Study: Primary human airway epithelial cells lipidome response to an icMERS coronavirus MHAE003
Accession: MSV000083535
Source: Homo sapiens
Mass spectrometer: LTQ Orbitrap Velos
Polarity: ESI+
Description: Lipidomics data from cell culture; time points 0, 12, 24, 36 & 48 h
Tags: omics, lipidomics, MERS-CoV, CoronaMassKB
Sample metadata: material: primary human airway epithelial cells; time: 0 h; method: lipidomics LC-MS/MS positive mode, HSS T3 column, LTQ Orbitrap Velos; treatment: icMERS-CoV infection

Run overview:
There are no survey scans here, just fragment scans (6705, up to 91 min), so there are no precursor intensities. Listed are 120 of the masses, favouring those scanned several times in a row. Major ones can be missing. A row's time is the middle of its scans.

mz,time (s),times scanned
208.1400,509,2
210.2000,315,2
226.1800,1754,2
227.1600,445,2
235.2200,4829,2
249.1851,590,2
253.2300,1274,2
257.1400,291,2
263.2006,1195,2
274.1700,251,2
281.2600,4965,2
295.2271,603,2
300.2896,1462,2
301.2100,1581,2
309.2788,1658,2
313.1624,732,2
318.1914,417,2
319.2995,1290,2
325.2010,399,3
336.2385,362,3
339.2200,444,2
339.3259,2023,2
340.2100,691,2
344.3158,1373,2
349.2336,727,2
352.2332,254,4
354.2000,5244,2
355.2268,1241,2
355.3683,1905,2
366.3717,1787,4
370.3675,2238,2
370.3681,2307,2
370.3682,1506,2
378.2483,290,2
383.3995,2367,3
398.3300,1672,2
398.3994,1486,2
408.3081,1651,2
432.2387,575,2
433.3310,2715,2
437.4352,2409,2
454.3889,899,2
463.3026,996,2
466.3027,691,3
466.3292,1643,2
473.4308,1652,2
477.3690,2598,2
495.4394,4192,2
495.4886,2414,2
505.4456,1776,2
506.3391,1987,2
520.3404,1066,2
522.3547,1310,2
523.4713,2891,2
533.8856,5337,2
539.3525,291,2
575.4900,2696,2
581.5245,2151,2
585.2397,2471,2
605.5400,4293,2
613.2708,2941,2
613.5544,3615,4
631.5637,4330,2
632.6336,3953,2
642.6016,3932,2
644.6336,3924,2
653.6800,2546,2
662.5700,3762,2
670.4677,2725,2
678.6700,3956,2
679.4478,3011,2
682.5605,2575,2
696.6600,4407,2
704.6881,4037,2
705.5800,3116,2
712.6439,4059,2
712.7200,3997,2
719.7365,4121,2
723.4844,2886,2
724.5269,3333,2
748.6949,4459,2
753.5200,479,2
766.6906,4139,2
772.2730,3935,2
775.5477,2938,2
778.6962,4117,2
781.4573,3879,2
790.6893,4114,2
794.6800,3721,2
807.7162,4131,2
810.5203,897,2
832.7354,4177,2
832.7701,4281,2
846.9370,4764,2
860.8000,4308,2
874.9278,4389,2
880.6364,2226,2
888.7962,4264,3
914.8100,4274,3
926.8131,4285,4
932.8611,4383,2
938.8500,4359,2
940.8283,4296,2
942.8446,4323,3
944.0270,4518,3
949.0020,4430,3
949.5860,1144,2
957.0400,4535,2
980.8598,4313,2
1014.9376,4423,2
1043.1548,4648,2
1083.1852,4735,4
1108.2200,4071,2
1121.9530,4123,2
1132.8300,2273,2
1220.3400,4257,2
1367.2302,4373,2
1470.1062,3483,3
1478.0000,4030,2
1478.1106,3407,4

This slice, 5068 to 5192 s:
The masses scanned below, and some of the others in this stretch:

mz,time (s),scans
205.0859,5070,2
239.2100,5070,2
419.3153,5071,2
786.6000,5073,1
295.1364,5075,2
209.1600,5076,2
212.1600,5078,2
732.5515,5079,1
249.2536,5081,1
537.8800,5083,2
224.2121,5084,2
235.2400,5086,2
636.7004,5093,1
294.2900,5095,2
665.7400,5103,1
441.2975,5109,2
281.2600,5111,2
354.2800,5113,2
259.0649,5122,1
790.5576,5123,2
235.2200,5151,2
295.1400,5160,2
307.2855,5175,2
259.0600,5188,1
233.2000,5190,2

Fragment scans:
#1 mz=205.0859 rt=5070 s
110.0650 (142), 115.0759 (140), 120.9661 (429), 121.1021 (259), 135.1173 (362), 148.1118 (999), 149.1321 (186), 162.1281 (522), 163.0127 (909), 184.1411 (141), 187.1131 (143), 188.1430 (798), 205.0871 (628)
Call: Low-mass fragments fit 121.1021 C9H13+.

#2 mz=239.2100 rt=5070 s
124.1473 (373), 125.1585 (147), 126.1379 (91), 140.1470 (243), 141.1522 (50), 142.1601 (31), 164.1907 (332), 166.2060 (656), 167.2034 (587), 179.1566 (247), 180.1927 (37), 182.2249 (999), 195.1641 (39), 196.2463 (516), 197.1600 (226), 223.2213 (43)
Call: Composition C14H27N2O+; not identified further. A better scan would help confirm this. Some main peaks are unassigned, so the spectrum may be mixed.

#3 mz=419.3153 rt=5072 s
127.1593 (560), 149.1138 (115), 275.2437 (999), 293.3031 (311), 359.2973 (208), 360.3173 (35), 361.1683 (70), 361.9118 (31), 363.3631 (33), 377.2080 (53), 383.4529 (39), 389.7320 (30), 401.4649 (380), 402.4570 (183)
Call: Ion formula probably C26H43O4+. A better scan would help confirm this. Some main peaks are unassigned, so the spectrum may be mixed.

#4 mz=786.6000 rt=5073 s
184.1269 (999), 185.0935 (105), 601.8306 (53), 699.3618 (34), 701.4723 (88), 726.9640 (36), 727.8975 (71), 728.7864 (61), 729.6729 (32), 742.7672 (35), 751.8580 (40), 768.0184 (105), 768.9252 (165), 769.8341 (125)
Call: Ion formula probably C44H85NO8P+. Some main peaks are unassigned, so the spectrum may be mixed.

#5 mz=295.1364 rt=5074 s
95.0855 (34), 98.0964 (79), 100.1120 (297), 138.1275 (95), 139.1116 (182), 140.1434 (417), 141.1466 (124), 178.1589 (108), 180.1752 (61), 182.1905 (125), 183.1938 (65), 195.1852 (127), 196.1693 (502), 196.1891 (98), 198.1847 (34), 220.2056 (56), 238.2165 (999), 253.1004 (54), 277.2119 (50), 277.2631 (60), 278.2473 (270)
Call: Low-mass fragments fit 100.1120 C6H14N+, 98.0964 C6H12N+.

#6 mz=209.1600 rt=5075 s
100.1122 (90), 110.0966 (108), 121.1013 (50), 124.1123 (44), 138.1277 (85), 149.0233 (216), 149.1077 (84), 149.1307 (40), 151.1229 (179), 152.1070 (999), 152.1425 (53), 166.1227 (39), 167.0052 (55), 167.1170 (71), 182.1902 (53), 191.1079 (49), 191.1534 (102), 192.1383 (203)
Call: Unknown.

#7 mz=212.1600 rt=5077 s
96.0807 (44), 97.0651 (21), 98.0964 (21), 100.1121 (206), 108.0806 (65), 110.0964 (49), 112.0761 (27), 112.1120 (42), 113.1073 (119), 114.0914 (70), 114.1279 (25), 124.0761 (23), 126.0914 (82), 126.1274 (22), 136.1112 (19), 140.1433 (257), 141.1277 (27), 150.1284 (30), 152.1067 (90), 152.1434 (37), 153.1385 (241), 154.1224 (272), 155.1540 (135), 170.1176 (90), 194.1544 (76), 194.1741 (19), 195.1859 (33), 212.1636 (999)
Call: Unassigned.

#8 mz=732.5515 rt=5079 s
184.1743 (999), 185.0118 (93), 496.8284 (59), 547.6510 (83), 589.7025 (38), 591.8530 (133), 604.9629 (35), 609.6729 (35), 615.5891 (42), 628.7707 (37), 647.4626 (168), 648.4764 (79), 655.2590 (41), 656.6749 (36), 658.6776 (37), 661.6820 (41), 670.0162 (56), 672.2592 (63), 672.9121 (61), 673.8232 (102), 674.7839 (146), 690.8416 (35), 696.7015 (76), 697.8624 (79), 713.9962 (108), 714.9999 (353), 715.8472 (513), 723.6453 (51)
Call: Ion formula probably C40H79NO8P+. Some main peaks are unassigned, so the spectrum may be mixed.

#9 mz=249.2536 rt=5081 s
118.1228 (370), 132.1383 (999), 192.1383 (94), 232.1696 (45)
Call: Low-mass fragments fit 132.1383 C7H18NO+, 118.1228 C6H16NO+.

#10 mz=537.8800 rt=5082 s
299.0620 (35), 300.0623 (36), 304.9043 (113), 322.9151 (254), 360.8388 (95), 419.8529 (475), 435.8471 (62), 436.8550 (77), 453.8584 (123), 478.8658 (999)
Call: Reads as inorganic or metal-containing ion.

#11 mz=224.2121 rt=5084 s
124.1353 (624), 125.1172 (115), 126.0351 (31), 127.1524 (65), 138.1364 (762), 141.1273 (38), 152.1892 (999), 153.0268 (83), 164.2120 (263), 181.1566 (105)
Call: Composition C13H26N3+; not identified further. A better scan would help confirm this. Some main peaks are unassigned, so the spectrum may be mixed.

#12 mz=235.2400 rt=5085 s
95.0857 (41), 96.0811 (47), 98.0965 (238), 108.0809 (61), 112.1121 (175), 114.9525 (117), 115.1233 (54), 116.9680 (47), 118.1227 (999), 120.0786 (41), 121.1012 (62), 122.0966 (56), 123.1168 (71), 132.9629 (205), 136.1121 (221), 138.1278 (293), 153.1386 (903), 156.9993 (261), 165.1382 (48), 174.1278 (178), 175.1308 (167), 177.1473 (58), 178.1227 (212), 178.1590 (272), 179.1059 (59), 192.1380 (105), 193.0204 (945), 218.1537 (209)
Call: Possibly a dimer of the ion at 118.1227. Low-mass fragments fit 123.1168 C9H15+, 118.1227 C6H16NO+.

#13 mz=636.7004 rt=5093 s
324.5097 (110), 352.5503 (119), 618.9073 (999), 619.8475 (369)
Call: Ion formula probably C43H90NO+.

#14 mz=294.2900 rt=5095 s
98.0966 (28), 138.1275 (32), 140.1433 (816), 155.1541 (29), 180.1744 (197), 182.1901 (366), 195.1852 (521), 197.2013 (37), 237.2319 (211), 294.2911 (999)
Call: Ion C18H36N3+, likely [M+H]+ of C18H35N3; structure open.
Peaks:
294.2911: C18H36N3+ (precursor)
237.2319: C15H29N2+
197.2013: C12H25N2+
195.1852: C12H23N2+
182.1901: C12H24N+
180.1744: C12H22N+
140.1433: C9H18N+

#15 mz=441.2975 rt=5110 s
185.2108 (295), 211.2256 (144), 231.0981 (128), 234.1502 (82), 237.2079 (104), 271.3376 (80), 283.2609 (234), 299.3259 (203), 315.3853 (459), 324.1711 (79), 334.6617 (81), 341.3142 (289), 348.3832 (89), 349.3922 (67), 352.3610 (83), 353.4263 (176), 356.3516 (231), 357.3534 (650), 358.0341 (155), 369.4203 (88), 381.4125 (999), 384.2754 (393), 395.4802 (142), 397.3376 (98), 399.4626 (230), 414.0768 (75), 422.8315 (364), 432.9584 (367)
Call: Ion formula probably C26H42NaO4+. This ion alone may not settle the call.

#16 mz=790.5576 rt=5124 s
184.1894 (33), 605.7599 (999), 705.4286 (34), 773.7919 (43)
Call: Composition C42H81NO10P+; not identified further. A better scan would help confirm this. Some main peaks are unassigned, so the spectrum may be mixed.

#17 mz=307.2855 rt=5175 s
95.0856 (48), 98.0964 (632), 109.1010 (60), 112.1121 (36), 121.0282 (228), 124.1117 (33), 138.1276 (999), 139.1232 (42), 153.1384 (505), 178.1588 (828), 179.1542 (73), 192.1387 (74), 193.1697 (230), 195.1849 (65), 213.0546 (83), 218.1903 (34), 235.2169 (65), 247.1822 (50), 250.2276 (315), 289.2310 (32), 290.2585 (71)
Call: Ion C18H35N4+, likely [M+H]+ of C18H34N4; structure open.
Possible structures for C18H34N4 [M+H]+ (probability):
CC1(C)CC(=NN=C2CC(C)(C)NC(C)(C)C2)CC(C)(C)N1 22%
CCC1CC(=NN=C2CC(C)(C)NC(C)(C)C2)CC(C)(C)N1 9%
not listed 69%
Peaks:
290.2585: C18H32N3+
250.2276: C15H28N3+
235.2169: C15H27N2+
195.1849: C12H23N2+
193.1697: C12H21N2+
179.1542: C11H19N2+
178.1588: C12H20N+
153.1384: C9H17N2+
139.1232: C8H15N2+
138.1276: C9H16N+
109.1010: C8H13+
98.0964: C6H12N+
95.0856: C7H11+

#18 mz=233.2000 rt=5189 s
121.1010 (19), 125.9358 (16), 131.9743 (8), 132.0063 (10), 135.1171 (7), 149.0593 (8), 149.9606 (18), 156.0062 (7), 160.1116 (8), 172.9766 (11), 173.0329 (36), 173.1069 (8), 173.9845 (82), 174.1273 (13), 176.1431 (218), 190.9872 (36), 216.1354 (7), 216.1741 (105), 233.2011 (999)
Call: Precursor loses NH3 to 216.1741. Low-mass fragments fit 121.1010 C9H13+.

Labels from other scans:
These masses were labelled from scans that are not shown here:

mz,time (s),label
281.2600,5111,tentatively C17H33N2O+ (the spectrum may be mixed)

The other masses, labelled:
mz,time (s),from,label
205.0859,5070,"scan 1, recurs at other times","unlabelled (perhaps background, or a peak's tail)"
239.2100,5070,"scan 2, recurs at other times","probably C14H27N2O+ (the spectrum may be mixed) (perhaps background, or a peak's tail)"
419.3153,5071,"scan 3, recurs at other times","tentatively C26H43O4+ (the spectrum may be mixed) (perhaps background, or a peak's tail)"
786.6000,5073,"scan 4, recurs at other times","tentatively C44H85NO8P+ (the spectrum may be mixed) (perhaps background, or a peak's tail)"
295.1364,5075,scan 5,unlabelled
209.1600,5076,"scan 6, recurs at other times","unlabelled (perhaps background, or a peak's tail)"
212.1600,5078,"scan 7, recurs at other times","unlabelled (perhaps background, or a peak's tail)"
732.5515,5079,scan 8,tentatively C40H79NO8P+ (the spectrum may be mixed)
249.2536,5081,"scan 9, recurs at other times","unlabelled (perhaps background, or a peak's tail)"
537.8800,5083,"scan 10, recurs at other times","probably an inorganic or metal-containing ion (perhaps background, or a peak's tail)"
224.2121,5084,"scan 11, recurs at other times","probably C13H26N3+ (the spectrum may be mixed) (perhaps background, or a peak's tail)"
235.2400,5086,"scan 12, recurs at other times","unlabelled (perhaps background, or a peak's tail)"
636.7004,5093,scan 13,tentatively C43H90NO+
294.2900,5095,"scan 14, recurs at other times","probably C18H35N3 [M+H]+ (perhaps background, or a peak's tail)"
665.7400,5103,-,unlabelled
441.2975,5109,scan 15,tentatively C26H42NaO4+
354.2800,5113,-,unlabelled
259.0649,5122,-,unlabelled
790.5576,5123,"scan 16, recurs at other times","probably C42H81NO10P+ (the spectrum may be mixed) (perhaps background, or a peak's tail)"
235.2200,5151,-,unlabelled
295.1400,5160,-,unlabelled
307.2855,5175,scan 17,probably C18H34N4 [M+H]+
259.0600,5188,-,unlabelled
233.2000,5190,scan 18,unlabelled